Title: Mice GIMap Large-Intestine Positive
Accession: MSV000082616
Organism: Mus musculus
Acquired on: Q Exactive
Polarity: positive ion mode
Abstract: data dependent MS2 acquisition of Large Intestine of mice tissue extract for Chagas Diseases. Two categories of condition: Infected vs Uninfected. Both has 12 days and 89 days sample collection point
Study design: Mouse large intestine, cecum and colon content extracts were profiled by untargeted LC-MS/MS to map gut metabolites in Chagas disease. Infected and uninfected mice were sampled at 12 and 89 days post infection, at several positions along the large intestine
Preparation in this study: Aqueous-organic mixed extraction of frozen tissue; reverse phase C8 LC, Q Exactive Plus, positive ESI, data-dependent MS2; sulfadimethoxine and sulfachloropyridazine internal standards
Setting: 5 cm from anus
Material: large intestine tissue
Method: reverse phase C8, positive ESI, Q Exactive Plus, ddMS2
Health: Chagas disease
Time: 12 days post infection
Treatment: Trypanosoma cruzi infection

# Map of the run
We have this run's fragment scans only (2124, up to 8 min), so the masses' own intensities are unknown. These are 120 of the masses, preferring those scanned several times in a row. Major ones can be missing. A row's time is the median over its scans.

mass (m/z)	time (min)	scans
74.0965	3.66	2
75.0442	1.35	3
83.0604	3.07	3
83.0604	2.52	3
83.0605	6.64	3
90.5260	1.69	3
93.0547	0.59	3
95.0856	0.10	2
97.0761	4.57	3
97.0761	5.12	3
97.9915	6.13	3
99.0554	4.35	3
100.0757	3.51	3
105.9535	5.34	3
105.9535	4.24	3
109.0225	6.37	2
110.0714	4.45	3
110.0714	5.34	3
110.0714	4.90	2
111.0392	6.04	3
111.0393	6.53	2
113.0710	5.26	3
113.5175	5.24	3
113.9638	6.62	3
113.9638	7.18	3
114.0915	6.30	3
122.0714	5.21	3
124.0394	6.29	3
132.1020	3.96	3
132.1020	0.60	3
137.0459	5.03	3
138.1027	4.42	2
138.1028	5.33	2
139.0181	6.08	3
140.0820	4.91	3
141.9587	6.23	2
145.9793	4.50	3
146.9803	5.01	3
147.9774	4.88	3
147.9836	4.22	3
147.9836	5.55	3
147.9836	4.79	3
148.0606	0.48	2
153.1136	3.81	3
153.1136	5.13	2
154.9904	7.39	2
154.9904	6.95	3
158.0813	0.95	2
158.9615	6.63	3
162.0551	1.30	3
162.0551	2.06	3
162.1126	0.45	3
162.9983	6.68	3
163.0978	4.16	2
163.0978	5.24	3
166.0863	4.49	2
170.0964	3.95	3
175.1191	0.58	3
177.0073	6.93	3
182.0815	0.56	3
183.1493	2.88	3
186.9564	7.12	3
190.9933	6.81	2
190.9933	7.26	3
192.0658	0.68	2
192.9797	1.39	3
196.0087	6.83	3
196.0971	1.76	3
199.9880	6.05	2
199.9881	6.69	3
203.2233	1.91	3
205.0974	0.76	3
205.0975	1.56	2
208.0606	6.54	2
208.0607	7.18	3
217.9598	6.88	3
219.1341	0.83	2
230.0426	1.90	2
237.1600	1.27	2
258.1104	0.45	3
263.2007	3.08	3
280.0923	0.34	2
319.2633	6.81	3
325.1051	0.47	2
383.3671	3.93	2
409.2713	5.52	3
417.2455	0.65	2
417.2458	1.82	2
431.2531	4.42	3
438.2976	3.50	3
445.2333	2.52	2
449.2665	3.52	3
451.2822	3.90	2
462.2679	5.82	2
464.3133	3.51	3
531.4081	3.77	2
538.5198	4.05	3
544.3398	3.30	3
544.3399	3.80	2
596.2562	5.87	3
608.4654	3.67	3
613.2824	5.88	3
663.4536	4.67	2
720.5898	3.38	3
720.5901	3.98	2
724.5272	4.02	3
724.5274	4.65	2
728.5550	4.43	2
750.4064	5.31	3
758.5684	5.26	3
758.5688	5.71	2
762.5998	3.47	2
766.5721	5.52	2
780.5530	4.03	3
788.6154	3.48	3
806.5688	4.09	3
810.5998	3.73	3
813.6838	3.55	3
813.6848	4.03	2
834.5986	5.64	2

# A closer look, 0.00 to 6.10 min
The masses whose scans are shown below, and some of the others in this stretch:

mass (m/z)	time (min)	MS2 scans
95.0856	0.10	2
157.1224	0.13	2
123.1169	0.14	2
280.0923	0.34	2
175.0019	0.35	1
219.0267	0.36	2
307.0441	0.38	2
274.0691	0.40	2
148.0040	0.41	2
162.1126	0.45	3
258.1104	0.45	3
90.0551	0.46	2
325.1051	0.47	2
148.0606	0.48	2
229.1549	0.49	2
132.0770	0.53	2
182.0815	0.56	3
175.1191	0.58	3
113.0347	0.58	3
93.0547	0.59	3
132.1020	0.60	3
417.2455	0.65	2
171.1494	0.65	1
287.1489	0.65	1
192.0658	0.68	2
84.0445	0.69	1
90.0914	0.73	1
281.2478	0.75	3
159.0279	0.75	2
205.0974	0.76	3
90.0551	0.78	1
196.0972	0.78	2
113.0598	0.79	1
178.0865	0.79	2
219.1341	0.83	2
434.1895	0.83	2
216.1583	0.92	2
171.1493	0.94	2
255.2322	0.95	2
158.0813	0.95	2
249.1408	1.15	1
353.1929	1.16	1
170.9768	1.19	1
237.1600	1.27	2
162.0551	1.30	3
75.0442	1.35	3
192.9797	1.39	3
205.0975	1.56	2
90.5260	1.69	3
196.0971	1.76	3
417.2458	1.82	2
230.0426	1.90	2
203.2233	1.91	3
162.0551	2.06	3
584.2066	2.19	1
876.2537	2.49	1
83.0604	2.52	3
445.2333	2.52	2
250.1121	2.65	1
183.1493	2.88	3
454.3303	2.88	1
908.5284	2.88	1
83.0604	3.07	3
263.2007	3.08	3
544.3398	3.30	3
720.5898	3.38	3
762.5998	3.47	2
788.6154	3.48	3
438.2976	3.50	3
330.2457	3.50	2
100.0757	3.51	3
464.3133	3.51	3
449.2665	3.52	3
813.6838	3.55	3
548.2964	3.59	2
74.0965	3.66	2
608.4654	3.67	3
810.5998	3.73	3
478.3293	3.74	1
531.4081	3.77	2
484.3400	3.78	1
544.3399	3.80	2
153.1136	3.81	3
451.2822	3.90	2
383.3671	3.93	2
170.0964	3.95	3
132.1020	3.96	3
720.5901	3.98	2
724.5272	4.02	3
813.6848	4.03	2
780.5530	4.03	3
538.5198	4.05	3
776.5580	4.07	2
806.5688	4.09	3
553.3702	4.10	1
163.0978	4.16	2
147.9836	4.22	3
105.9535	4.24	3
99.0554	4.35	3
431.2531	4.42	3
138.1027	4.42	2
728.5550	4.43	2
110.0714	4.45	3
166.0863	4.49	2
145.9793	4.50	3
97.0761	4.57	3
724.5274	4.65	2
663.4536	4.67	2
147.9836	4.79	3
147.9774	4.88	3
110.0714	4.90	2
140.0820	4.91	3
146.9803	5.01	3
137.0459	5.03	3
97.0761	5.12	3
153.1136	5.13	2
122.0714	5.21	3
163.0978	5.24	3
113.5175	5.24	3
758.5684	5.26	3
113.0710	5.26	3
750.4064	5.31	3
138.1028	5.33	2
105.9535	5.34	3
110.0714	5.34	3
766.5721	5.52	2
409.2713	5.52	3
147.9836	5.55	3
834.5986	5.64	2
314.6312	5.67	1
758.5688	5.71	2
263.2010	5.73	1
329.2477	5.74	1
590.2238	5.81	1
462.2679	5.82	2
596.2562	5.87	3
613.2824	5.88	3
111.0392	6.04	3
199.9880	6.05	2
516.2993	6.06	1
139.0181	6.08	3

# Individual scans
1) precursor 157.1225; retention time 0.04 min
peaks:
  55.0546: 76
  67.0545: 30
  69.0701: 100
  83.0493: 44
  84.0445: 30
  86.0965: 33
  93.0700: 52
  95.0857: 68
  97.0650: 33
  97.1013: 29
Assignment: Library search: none. Formula: undetermined. Neutral losses: C2H4O2 to 97.1013. By mass alone: 97.1013 C7H13+, 97.0650 C6H9O+, 95.0857 C7H11+, 86.0965 C5H12N+, 84.0445 C4H6NO+, 83.0493 C5H7O+, 69.0701 C5H9+, 67.0545 C5H7+, 55.0546 C4H7+. Often a marker: 86.0965 (leucine or isoleucine immonium), 84.0445 (glutamate or glutamine fragment); isomers are possible.

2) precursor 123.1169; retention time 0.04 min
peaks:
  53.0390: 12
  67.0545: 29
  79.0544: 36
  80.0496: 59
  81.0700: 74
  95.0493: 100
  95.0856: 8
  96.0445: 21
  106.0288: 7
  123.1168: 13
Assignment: Composition C9H15+; not identified further.

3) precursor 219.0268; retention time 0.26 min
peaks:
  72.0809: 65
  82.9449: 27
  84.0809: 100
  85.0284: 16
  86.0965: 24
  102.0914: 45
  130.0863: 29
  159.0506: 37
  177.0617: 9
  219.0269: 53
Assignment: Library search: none. Formula: undetermined. By mass alone: 85.0284 C4H5O2+.

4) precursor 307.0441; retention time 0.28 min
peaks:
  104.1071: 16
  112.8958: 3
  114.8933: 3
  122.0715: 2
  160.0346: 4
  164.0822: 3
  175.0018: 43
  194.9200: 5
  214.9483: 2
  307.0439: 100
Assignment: [M+K]+ of C10H12N4O5; best candidate, uncertain: Inosine, O=c1nc[nH]c2c1ncn2C1OC(CO)C(O)C1O. Another ion of the same compound would help confirm this. Estimated probability 0.69.
Annotated peaks:
122.0715 C6H8N3+
160.0346 C4H6N3O4+
164.0822 C8H10N3O+
175.0018 C5H4KN4O+
307.0439 C10H12KN4O5+ (precursor)

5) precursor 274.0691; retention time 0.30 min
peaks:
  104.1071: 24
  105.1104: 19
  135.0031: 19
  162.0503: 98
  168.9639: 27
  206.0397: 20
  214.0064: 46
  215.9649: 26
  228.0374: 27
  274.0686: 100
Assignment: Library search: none. Formula: undetermined. By mass alone: 104.1071 C5H14NO+. Often a marker: 104.1071 (choline); isomers are possible.

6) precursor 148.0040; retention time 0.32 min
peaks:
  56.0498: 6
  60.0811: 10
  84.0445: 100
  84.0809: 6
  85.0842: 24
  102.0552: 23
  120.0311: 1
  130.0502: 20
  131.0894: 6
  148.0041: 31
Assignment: Composition C2H7NNaO3S+; not identified further. Another ion of the same compound would help confirm this. Much of the strong signal is not assigned to this ion.

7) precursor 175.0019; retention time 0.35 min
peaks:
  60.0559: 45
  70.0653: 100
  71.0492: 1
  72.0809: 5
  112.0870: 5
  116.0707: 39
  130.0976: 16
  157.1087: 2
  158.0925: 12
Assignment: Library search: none. Formula: undetermined.

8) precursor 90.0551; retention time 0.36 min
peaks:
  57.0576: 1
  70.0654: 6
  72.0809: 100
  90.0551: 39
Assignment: Composition C3H8NO2+; not identified further. Much of the strong signal is not assigned to this ion.

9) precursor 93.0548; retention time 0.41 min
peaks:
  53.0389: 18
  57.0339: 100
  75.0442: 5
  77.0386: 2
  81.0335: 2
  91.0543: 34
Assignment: [M+H]+ of C3H8O3; best candidate, uncertain: Glycerol, OCC(O)CO. Estimated probability 0.57. Likely class: Organooxygen compounds.
Annotated peaks:
57.0339 C3H5O+ (2 H2O lost)
75.0442 C3H7O2+ (H2O lost)
Ranked candidates for C3H8O3 [M+H]+:
57% Glycerol, OCC(O)CO
43% none of these

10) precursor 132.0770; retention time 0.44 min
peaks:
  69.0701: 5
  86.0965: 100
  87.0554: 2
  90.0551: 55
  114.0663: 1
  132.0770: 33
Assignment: Composition C4H10N3O2+; not identified further. Much of the strong signal is not assigned to this ion.

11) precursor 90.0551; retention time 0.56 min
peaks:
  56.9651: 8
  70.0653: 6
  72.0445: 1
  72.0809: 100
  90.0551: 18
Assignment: Composition C3H8NO2+; not identified further. Possibly formed in the source. Much of the strong signal is not assigned to this ion.

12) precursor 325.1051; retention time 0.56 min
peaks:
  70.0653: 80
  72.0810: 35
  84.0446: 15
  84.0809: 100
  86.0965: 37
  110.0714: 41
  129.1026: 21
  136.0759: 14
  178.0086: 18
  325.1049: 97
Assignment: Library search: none. Formula: undetermined. By mass alone: 136.0759 C8H10NO+, 129.1026 C6H13N2O+, 110.0714 C5H8N3+, 86.0965 C5H12N+, 84.0809 C5H10N+, 84.0446 C4H6NO+, 72.0810 C4H10N+, 70.0653 C4H8N+. Often a marker: 110.0714 (histidine immonium), 86.0965 (leucine or isoleucine immonium), 84.0809 (lysine or pipecolate immonium); isomers are possible.

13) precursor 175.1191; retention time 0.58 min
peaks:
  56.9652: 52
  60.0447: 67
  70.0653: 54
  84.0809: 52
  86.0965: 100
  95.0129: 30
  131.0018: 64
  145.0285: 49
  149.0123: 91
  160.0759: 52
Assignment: Likely formula C6H14N4O2 ([M+H]+, ion C6H15N4O2+). Much of the strong signal is not assigned to this ion.

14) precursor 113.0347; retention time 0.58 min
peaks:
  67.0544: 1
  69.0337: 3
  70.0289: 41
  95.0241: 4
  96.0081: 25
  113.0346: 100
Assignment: Likely Uracil, O=c1cc[nH]c(=O)[nH]1 (C4H4N2O2, [M+H]+). Estimated probability 0.80. Likely class: Diazines.
Annotated peaks:
70.0289 C3H4NO+ (HNCO lost)
95.0241 C4H3N2O+ (H2O lost)
96.0081 C4H2NO2+ (NH3 lost)
113.0346 C4H5N2O2+ (precursor)
Ranked candidates for C4H4N2O2 [M+H]+:
80% Uracil, O=c1cc[nH]c(=O)[nH]1
20% none of these

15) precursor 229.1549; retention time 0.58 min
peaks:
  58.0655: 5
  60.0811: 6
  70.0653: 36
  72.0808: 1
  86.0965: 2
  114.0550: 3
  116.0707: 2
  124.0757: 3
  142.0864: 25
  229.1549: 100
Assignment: [M]+ of C11H21N2O3; best candidate, uncertain: Tmap, CC(C(=O)N1CCCC1C(=O)[O-])[N+](C)(C)C. Estimated probability 0.69. Likely class: Carboxylic acids and derivatives.
Annotated peaks:
58.0655 C3H8N+
60.0811 C3H10N+
70.0653 C4H8N+
86.0965 C5H12N+
114.0550 C5H8NO2+
116.0707 C5H10NO2+
124.0757 C7H10NO+
142.0864 C7H12NO2+ (C4H9NO lost)
229.1549 C11H21N2O3+ (precursor)
Ranked candidates for C11H20N2O3 [M]+:
69% Tmap, CC(C(=O)N1CCCC1C(=O)[O-])[N+](C)(C)C
31% none of these

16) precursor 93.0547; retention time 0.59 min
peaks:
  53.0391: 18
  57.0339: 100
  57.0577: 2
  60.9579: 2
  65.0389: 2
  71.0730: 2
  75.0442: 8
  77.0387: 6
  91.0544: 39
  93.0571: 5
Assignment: [M+H]+ of C3H8O3; best candidate, uncertain: Glycerol, OCC(O)CO. Estimated probability 0.57. Likely class: Organooxygen compounds.
Annotated peaks:
57.0339 C3H5O+ (2 H2O lost)
75.0442 C3H7O2+ (H2O lost)
Ranked candidates for C3H8O3 [M+H]+:
57% Glycerol, OCC(O)CO
43% none of these

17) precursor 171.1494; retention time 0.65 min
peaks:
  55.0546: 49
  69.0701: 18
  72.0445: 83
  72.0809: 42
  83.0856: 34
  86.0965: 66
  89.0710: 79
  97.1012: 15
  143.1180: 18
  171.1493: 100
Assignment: Likely formula C9H18N2O ([M+H]+, ion C9H19N2O+). Estimated probability 0.88.
Annotated peaks:
55.0546 C4H7+
69.0701 C5H9+
72.0445 C3H6NO+ (C6H13N lost)
72.0809 C4H10N+ (C5H9NO lost)
83.0856 C6H11+ (C3H8N2O lost)
86.0965 C5H12N+ (C4H7NO lost)
89.0710 C3H9N2O+ (C6H10 lost)
97.1012 C7H13+ (C2H6N2O lost)
143.1180 C7H15N2O+ (C2H4 lost)
171.1493 C9H19N2O+ (precursor)
Ranked candidates for C9H18N2O [M+H]+:
15% 3-Cyclohexyl-1,1-dimethylurea, CN(C)C(=O)NC1CCCCC1
4% [(E)-hex-2-enyl] N,N-dimethylcarbamimidate, CCCC=CCOC(=N)N(C)C
81% none of these

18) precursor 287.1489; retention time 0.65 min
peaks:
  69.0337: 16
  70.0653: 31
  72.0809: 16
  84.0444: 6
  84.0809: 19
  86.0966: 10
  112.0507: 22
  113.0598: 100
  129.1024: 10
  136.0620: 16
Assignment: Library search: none. Formula: undetermined. By mass alone: 136.0620 C5H6N5+, 129.1024 C6H13N2O+, 113.0598 C6H9O2+, 112.0507 C4H6N3O+, 86.0966 C5H12N+, 84.0809 C5H10N+, 84.0444 C4H6NO+, 72.0809 C4H10N+, 70.0653 C4H8N+, 69.0337 C4H5O+. Often a marker: 136.0620 (protonated adenine), 84.0809 (lysine or pipecolate immonium), 70.0653 (proline immonium); isomers are possible.

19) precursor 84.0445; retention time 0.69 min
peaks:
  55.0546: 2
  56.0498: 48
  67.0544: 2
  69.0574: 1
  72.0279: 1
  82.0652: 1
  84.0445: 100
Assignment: Likely formula C4H5NO ([M+H]+, ion C4H6NO+). Estimated probability 0.80.
Annotated peaks:
56.0498 C3H6N+ (CO lost)
84.0445 C4H6NO+ (precursor)

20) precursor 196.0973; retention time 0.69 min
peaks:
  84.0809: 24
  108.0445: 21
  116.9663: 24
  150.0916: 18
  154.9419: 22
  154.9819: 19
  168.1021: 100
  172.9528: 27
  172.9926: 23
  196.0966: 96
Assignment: Best ion formula, uncertain: C10H14NO3+. Estimated probability 0.90.
Annotated peaks:
84.0809 C5H10N+
108.0445 C6H6NO+ (C4H8O2 lost)
150.0916 C9H12NO+ (CH2O2 lost)
168.1021 C9H14NO2+ (CO lost)
196.0966 C10H14NO3+ (precursor)

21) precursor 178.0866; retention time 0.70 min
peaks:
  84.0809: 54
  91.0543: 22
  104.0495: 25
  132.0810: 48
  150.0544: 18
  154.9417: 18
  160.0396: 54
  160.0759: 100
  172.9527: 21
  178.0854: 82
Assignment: Likely 5-Hydroxytryptophol, OCCc1c[nH]c2ccc(O)cc12 (C10H11NO2, [M+H]+). Estimated probability 0.81. Likely class: Indoles and derivatives.
Annotated peaks:
91.0543 C7H7+ (C3H5NO2 lost)
104.0495 C7H6N+ (C3H6O2 lost)
132.0810 C9H10N+ (CH2O2 lost)
150.0544 C8H8NO2+ (C2H4 lost)
160.0759 C10H10NO+ (H2O lost)
178.0854 C10H12NO2+ (precursor)
Ranked candidates for C10H11NO2 [M+H]+:
81% 5-Hydroxytryptophol, OCCc1c[nH]c2ccc(O)cc12
19% none of these

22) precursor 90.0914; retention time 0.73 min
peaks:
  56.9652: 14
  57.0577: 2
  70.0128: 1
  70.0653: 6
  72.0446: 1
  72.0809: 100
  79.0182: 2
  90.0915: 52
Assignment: Tentatively Dimethylethanolamine, CN(C)CCO or a related isomer (C4H11NO, [M+H]+). Estimated probability 0.51. Likely class: Organonitrogen compounds.
Annotated peaks:
72.0809 C4H10N+ (H2O lost)
90.0915 C4H12NO+ (precursor)
Ranked candidates for C4H11NO [M+H]+:
49% Dimethylethanolamine, CN(C)CCO
51% none of these

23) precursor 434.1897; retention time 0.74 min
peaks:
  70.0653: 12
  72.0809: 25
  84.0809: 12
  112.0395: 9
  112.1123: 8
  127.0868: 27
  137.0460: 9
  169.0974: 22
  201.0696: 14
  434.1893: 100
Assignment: Likely formula C17H31N5O4S2 ([M+H]+, ion C17H32N5O4S2+). Estimated probability 0.84. Likely class: Carboxylic acids and derivatives.
Annotated peaks:
70.0653 C4H8N+
72.0809 C4H10N+
84.0809 C5H10N+
112.0395 C5H6NO2+
112.1123 C7H14N+
127.0868 C6H11N2O+
169.0974 C8H13N2O2+
434.1893 C17H32N5O4S2+ (precursor)

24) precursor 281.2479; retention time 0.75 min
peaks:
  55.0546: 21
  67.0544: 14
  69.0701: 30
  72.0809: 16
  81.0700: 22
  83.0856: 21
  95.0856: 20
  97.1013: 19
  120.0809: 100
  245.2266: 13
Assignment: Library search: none. Formula: undetermined. Neutral losses: 2 H2O to 245.2266. By mass alone: 97.1013 C7H13+, 95.0856 C7H11+, 83.0856 C6H11+, 81.0700 C6H9+, 72.0809 C4H10N+, 69.0701 C5H9+, 67.0544 C5H7+, 55.0546 C4H7+.

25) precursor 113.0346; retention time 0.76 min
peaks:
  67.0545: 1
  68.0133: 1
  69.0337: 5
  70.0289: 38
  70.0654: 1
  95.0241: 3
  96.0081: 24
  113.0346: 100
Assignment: Tentatively Uracil, O=c1cc[nH]c(=O)[nH]1 or a related isomer (C4H4N2O2, [M+H]+). Estimated probability 0.58. Likely class: Diazines.
Annotated peaks:
70.0289 C3H4NO+ (HNCO lost)
95.0241 C4H3N2O+ (H2O lost)
96.0081 C4H2NO2+ (NH3 lost)
113.0346 C4H5N2O2+ (precursor)
Ranked candidates for C4H4N2O2 [M+H]+:
44% Uracil, O=c1cc[nH]c(=O)[nH]1
56% none of these

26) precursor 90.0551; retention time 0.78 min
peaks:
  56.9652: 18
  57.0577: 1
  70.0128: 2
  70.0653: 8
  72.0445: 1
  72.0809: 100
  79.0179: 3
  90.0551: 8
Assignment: Composition C3H8NO2+; not identified further. Much of the strong signal is not assigned to this ion.

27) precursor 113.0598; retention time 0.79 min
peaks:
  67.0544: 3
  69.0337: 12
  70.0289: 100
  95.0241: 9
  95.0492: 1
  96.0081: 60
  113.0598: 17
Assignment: Likely formula C6H8O2 ([M+H]+, ion C6H9O2+).

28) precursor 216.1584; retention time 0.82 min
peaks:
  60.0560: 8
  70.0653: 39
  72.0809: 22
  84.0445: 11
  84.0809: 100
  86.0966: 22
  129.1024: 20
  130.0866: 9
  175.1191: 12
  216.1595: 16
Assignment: Likely formula C11H21NO3 ([M+H]+, ion C11H22NO3+). Estimated probability 0.83.
Annotated peaks:
70.0653 C4H8N+
72.0809 C4H10N+
84.0445 C4H6NO+
84.0809 C5H10N+
86.0966 C5H12N+
130.0866 C6H12NO2+ (C5H10O lost)
216.1595 C11H22NO3+ (precursor)

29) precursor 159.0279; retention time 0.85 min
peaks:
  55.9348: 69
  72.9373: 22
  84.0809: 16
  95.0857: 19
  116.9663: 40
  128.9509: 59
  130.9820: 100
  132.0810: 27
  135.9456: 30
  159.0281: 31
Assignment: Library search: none. Formula: undetermined.

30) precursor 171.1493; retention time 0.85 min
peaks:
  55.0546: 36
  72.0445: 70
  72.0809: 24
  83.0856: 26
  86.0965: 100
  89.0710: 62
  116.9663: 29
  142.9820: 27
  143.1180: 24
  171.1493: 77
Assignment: Likely formula C9H18N2O ([M+H]+, ion C9H19N2O+). Estimated probability 0.89.
Annotated peaks:
55.0546 C4H7+
72.0445 C3H6NO+ (C6H13N lost)
72.0809 C4H10N+ (C5H9NO lost)
83.0856 C6H11+ (C3H8N2O lost)
86.0965 C5H12N+ (C4H7NO lost)
89.0710 C3H9N2O+ (C6H10 lost)
143.1180 C7H15N2O+ (C2H4 lost)
171.1493 C9H19N2O+ (precursor)
Ranked candidates for C9H18N2O [M+H]+:
15% 3-Cyclohexyl-1,1-dimethylurea, CN(C)C(=O)NC1CCCCC1
4% [(E)-hex-2-enyl] N,N-dimethylcarbamimidate, CCCC=CCOC(=N)N(C)C
81% none of these

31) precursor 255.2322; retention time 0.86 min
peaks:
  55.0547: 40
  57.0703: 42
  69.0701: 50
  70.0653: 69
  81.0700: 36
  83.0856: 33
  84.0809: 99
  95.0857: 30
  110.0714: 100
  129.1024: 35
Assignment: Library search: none. Formula: undetermined. By mass alone: 95.0857 C7H11+, 83.0856 C6H11+, 81.0700 C6H9+, 69.0701 C5H9+, 57.0703 C4H9+, 55.0547 C4H7+.

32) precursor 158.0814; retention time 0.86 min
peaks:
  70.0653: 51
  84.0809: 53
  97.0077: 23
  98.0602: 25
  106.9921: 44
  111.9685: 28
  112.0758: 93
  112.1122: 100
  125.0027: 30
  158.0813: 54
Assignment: Composition C7H12NO3+; not identified further. Estimated probability 1.00.
Annotated peaks:
70.0653 C4H8N+ (C3H4O3 lost)
84.0809 C5H10N+ (C2H2O3 lost)
98.0602 C5H8NO+ (C2H4O2 lost)
112.0758 C6H10NO+ (CH2O2 lost)
158.0813 C7H12NO3+ (precursor)

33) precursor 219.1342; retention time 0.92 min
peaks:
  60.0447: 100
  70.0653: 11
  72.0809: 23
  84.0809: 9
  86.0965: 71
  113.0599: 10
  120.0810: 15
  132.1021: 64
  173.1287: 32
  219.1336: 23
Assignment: Likely formula C9H18N2O4 ([M+H]+, ion C9H19N2O4+). Estimated probability 0.99. Likely class: Carboxylic acids and derivatives.
Annotated peaks:
60.0447 C2H6NO+
70.0653 C4H8N+
72.0809 C4H10N+
84.0809 C5H10N+
86.0965 C5H12N+
113.0599 C6H9O2+
120.0810 C8H10N+
132.1021 C6H14NO2+ (C3H5NO2 lost)
173.1287 C8H17N2O2+ (CH2O2 lost)
219.1336 C9H19N2O4+ (precursor)

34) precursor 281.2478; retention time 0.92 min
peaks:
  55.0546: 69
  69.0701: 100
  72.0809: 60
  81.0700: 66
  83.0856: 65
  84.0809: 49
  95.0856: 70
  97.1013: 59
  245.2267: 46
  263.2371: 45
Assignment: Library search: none. Formula: undetermined. Neutral losses: H2O to 263.2371, 2 H2O to 245.2267. By mass alone: 97.1013 C7H13+, 95.0856 C7H11+, 83.0856 C6H11+, 81.0700 C6H9+, 72.0809 C4H10N+, 69.0701 C5H9+, 55.0546 C4H7+.

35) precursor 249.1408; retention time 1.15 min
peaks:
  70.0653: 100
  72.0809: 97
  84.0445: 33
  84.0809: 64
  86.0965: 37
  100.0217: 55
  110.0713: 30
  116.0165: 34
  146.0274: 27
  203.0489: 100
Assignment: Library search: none. Formula: undetermined. By mass alone: 86.0965 C5H12N+, 84.0809 C5H10N+, 72.0809 C4H10N+, 70.0653 C4H8N+. Often a marker: 86.0965 (leucine or isoleucine immonium), 84.0809 (lysine or pipecolate immonium), 70.0653 (proline immonium); isomers are possible.

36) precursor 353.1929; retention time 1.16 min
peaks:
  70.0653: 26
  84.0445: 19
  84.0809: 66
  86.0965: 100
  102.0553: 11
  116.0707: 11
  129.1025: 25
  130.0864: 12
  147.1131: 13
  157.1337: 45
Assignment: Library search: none. Formula candidates: C15H25N6O4+ 0.17. By mass alone: 157.1337 C8H17N2O+, 147.1131 C6H15N2O2+, 130.0864 C6H12NO2+, 129.1025 C6H13N2O+, 116.0707 C5H10NO2+, 102.0553 C4H8NO2+, 86.0965 C5H12N+, 84.0809 C5H10N+, 84.0445 C4H6NO+, 70.0653 C4H8N+. Often a marker: 86.0965 (leucine or isoleucine immonium), 84.0809 (lysine or pipecolate immonium), 84.0445 (glutamate or glutamine fragment); isomers are possible.

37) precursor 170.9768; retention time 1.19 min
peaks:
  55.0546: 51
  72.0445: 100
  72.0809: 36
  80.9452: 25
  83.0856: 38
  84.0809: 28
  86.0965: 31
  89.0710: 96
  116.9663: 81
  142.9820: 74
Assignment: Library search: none. Formula: undetermined. Neutral losses: CO to 142.9820.

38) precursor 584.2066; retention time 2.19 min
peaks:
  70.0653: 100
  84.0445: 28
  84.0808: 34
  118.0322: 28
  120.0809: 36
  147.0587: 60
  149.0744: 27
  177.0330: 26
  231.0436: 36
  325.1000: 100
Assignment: Best ion formula, uncertain: C21H38N5O10S2+. Estimated probability 0.59.
Annotated peaks:
70.0653 C4H8N+
84.0445 C4H6NO+
84.0808 C5H10N+
118.0322 C4H8NOS+
120.0809 C8H10N+
147.0587 C5H11N2OS+
149.0744 C5H13N2OS+
Ranked candidates for C21H37N5O10S2 [M+H]+:
16% CC(C)(CO)C(O)C(=O)NCCC(=O)NCCSSCC(NC(=O)CCC(N)C(=O)O)C(=O)NCC(=O)O (in silico)
84% none of these

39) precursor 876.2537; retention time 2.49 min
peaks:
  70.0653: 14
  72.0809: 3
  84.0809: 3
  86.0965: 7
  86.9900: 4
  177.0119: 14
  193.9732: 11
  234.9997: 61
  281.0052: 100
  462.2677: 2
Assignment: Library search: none. Formula: undetermined. By mass alone: 86.0965 C5H12N+, 70.0653 C4H8N+.

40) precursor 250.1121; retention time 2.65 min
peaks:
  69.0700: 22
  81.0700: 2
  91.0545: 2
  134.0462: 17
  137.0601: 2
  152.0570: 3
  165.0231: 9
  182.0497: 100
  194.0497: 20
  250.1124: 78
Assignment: [M+H]+ of C11H15N5S; best candidate, uncertain: N-(3-methylbut-2-enyl)-2-methylsulfanyl-7H-purin-6-amine, CSc1nc(NCC=C(C)C)c2[nH]cnc2n1. Estimated probability 0.52.
Annotated peaks:
69.0700 C5H9+
134.0462 C5H4N5+
165.0231 C6H5N4S+ (C5H11N lost)
182.0497 C6H8N5S+ (C5H8 lost)
194.0497 C7H8N5S+ (C4H8 lost)
250.1124 C11H16N5S+ (precursor)
Ranked candidates for C11H15N5S [M+H]+:
52% N-(3-methylbut-2-enyl)-2-methylsulfanyl-7H-purin-6-amine, CSc1nc(NCC=C(C)C)c2[nH]cnc2n1
48% none of these

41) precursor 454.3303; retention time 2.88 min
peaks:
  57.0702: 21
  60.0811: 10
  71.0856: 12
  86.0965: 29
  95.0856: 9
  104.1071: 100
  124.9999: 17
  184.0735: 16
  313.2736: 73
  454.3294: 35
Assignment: Probably LPC O-14:0, C22H48NO6P, as [M+H]+. Estimated probability 0.74.
Annotated peaks:
57.0702 C4H9+
60.0811 C3H10N+
71.0856 C5H11+
86.0965 C5H12N+
95.0856 C7H11+
104.1071 C5H14NO+
124.9999 C2H6O4P+
184.0735 C5H15NO4P+
313.2736 C19H37O3+
454.3294 C22H49NO6P+ (precursor)

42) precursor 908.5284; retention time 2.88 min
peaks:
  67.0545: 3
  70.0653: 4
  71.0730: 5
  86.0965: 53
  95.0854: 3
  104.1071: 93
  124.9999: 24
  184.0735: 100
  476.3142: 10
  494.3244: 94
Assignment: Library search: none. Formula: undetermined. By mass alone: 104.1071 C5H14NO+, 86.0965 C5H12N+. Often a marker: 104.1071 (choline); isomers are possible.

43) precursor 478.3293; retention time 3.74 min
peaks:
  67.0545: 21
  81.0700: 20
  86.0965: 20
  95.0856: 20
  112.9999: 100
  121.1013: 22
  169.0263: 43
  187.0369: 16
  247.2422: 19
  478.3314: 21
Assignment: Best ion formula, uncertain: C24H49NO6P+. Estimated probability 0.54.
Annotated peaks:
67.0545 C5H7+
81.0700 C6H9+
86.0965 C5H12N+
95.0856 C7H11+
112.9999 CH6O4P+
121.1013 C9H13+
169.0263 C4H10O5P+
187.0369 C4H12O6P+
247.2422 C18H31+
478.3314 C24H49NO6P+ (precursor)

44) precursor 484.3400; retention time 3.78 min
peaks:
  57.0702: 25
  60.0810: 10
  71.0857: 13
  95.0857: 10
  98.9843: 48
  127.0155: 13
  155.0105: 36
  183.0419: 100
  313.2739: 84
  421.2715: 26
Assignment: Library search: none. Formula candidates: C23H51NO7P+ 0.75. The first would be C23H50NO7P as [M+H]+. Under C23H51NO7P+: peaks explained: 421.2715 C21H42O6P+, 313.2739 C19H37O3+, 183.0419 C5H12O5P+, 155.0105 C3H8O5P+, 127.0155 C2H8O4P+, 98.9843 H4O4P+, 95.0857 C7H11+, 71.0857 C5H11+, 60.0810 C3H10N+, 57.0702 C4H9+.

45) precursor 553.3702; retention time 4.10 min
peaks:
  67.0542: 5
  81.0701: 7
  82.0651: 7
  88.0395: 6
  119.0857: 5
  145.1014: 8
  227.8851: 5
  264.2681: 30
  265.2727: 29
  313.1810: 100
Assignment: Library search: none. Formula: undetermined. By mass alone: 145.1014 C11H13+, 88.0395 C3H6NO2+, 82.0651 C5H8N+, 81.0701 C6H9+.

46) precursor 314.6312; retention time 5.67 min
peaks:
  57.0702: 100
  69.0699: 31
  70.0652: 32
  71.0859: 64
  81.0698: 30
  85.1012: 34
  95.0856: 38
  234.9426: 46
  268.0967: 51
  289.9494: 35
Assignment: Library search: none. Formula: undetermined. By mass alone: 95.0856 C7H11+, 85.1012 C6H13+, 81.0698 C6H9+, 71.0859 C5H11+, 70.0652 C4H8N+, 69.0699 C5H9+, 57.0702 C4H9+. Often a marker: 70.0652 (proline immonium); isomers are possible.

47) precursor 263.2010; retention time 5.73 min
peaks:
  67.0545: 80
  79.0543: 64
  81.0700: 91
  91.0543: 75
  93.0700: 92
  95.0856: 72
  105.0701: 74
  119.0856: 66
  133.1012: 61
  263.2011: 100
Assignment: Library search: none. Formula: undetermined. By mass alone: 133.1012 C10H13+, 119.0856 C9H11+, 105.0701 C8H9+, 95.0856 C7H11+, 93.0700 C7H9+, 91.0543 C7H7+, 81.0700 C6H9+, 79.0543 C6H7+, 67.0545 C5H7+. Often a marker: 91.0543 (benzyl or tropylium); isomers are possible.

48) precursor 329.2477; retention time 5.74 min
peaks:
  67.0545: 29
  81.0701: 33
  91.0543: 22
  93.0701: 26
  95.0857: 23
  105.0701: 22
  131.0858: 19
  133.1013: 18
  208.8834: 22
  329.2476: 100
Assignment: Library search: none. Formula: undetermined. By mass alone: 133.1013 C10H13+, 131.0858 C10H11+, 105.0701 C8H9+, 95.0857 C7H11+, 93.0701 C7H9+, 91.0543 C7H7+, 81.0701 C6H9+, 67.0545 C5H7+. Often a marker: 91.0543 (benzyl or tropylium); isomers are possible.

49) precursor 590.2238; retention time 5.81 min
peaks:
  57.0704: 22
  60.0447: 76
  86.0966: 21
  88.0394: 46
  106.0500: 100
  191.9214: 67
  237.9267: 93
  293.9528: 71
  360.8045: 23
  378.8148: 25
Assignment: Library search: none. Formula: undetermined. By mass alone: 106.0500 C3H8NO3+, 88.0394 C3H6NO2+, 86.0966 C5H12N+, 60.0447 C2H6NO+, 57.0704 C4H9+.

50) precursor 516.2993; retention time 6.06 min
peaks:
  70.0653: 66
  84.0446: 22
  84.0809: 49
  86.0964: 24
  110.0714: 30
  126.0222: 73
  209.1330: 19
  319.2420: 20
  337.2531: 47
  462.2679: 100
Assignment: Likely formula C26H45NO7S ([M+H]+, ion C26H46NO7S+). Estimated probability 0.95. Likely class: Steroids and steroid derivatives.
Annotated peaks:
70.0653 C4H8N+
84.0446 C4H6NO+
84.0809 C5H10N+
86.0964 C5H12N+
126.0222 C2H8NO3S+
209.1330 C16H17+
319.2420 C24H31+
337.2531 C24H33O+
462.2679 C26H40NO4S+ (3 H2O lost)
Ranked candidates for C26H45NO7S [M+H]+:
8% CC(CCC(=O)NCCS(=O)(=O)O)C1CCC2C3(O)CCC4CC(O)CCC4(C)C3CC(O)C12C
3% taurohyocholic acid, CC(CCC(=O)NCCS(=O)(=O)O)C1CCC2C3C(O)C(O)C4CC(O)CCC4(C)C3CCC12C
89% none of these

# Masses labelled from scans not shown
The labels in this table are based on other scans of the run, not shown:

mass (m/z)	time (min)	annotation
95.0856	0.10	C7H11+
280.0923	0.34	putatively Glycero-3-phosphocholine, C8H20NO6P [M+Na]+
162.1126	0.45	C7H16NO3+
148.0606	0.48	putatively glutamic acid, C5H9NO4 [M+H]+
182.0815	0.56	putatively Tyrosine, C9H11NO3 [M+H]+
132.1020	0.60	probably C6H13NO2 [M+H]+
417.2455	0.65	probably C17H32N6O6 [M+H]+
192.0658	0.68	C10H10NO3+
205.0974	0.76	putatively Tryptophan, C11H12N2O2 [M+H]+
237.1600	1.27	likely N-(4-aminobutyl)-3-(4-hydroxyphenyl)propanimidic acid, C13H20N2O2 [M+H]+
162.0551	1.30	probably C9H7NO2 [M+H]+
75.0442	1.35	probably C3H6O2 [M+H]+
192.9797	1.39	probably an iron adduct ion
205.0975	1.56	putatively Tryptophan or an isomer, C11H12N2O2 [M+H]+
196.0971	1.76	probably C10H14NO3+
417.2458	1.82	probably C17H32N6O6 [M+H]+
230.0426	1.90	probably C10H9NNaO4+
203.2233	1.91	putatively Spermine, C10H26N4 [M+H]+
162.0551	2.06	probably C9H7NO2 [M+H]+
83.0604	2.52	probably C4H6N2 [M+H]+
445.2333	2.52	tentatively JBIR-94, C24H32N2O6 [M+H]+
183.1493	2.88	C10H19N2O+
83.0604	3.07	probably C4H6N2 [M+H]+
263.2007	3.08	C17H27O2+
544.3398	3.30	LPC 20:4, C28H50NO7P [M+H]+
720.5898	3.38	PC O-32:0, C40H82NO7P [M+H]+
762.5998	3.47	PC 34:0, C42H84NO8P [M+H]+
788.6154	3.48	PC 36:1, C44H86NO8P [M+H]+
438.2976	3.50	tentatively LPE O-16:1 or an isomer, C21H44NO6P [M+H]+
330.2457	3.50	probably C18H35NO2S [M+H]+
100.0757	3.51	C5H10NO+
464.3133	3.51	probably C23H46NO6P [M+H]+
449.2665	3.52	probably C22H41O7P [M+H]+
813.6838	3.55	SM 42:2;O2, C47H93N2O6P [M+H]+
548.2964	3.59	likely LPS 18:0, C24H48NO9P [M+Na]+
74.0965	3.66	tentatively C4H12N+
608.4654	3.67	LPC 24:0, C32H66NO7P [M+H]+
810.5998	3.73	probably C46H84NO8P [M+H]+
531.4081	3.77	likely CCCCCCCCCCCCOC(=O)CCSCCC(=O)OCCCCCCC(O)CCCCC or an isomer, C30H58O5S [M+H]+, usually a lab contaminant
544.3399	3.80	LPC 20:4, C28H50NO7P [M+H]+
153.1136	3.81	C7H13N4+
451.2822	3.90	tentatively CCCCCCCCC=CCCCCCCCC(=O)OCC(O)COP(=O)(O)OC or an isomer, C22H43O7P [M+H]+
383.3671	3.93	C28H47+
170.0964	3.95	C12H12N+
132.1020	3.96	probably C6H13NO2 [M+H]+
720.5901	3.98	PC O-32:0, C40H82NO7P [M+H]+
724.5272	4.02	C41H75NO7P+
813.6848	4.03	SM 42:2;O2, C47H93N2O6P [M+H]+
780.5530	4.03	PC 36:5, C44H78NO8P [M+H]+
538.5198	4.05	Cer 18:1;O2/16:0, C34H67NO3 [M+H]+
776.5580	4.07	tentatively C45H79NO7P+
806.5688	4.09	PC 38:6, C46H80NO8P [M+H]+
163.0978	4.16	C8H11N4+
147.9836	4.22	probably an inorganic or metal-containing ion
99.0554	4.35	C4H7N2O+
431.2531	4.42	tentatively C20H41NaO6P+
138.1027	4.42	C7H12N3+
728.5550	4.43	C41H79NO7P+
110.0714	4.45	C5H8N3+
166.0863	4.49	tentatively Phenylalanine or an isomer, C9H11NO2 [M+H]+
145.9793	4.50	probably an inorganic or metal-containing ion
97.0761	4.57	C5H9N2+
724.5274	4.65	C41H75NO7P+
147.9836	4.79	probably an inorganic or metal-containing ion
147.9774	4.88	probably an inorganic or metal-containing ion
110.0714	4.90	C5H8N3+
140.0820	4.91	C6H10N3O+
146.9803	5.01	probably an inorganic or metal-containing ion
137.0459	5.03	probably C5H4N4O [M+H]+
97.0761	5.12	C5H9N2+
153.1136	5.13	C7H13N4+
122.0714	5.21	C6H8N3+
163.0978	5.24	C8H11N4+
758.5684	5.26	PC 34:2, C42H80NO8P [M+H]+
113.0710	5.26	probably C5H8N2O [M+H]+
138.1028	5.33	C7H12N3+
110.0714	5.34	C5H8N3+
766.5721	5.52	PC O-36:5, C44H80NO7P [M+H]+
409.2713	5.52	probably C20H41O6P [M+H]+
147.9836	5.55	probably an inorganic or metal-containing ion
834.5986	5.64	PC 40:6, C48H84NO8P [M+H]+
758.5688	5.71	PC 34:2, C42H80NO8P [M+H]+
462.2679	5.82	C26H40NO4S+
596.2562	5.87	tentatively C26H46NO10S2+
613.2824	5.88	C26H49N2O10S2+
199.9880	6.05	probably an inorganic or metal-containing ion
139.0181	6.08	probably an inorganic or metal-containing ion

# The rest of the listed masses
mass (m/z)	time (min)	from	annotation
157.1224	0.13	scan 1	unlabelled
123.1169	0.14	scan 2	probably C9H15+
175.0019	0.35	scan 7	unlabelled
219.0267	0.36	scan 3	unlabelled
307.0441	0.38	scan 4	tentatively Inosine, C10H12N4O5 [M+K]+
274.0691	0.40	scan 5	unlabelled
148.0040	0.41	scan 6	probably C2H7NNaO3S+ (the spectrum may be mixed)
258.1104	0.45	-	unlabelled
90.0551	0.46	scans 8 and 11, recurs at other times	probably C3H8NO2+ (the spectrum may be mixed) (perhaps background, or a peak's tail)
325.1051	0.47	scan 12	unlabelled
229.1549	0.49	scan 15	tentatively Tmap, C11H21N2O3 [M]+
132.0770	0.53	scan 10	probably C4H10N3O2+ (the spectrum may be mixed)
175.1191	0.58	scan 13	probably C6H14N4O2 [M+H]+ (the spectrum may be mixed)
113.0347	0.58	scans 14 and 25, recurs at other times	likely Uracil, C4H4N2O2 [M+H]+ (perhaps background, or a peak's tail)
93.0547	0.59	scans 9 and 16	tentatively Glycerol, C3H8O3 [M+H]+
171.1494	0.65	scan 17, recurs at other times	probably C9H18N2O [M+H]+ (perhaps background, or a peak's tail)
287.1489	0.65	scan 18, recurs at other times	unlabelled (perhaps background, or a peak's tail)
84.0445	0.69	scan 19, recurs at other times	probably C4H5NO [M+H]+ (perhaps background, or a peak's tail)
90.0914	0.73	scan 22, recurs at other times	tentatively Dimethylethanolamine or an isomer, C4H11NO [M+H]+ (perhaps background, or a peak's tail)
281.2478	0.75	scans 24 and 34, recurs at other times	unlabelled (perhaps background, or a peak's tail)
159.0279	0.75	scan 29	unlabelled
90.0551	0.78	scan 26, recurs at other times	probably C3H8NO2+ (the spectrum may be mixed) (perhaps background, or a peak's tail)
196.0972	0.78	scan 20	tentatively C10H14NO3+
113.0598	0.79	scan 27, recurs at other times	probably C6H8O2 [M+H]+ (perhaps background, or a peak's tail)
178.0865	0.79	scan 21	likely 5-Hydroxytryptophol, C10H11NO2 [M+H]+
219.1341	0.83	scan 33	probably C9H18N2O4 [M+H]+
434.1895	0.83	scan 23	probably C17H31N5O4S2 [M+H]+
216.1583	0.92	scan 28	probably C11H21NO3 [M+H]+
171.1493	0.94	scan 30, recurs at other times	probably C9H18N2O [M+H]+ (perhaps background, or a peak's tail)
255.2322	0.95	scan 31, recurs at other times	unlabelled (perhaps background, or a peak's tail)
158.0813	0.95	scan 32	C7H12NO3+
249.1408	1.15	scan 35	unlabelled
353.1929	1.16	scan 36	unlabelled
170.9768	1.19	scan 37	unlabelled
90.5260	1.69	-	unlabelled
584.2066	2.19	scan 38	tentatively C21H38N5O10S2+
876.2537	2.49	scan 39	unlabelled
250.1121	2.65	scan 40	tentatively N-(3-methylbut-2-enyl)-2-methylsulfanyl-7H-purin-6-amine, C11H15N5S [M+H]+
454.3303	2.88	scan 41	likely LPC O-14:0, C22H48NO6P [M+H]+
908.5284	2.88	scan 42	unlabelled
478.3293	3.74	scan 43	tentatively C24H49NO6P+
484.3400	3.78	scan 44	unlabelled
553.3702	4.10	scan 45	unlabelled
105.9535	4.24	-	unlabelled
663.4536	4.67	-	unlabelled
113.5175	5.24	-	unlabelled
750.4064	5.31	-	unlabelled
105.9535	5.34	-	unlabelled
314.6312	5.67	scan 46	unlabelled
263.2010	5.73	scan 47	unlabelled
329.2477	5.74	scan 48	unlabelled
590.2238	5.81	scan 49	unlabelled
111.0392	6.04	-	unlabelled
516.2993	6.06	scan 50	probably C26H45NO7S [M+H]+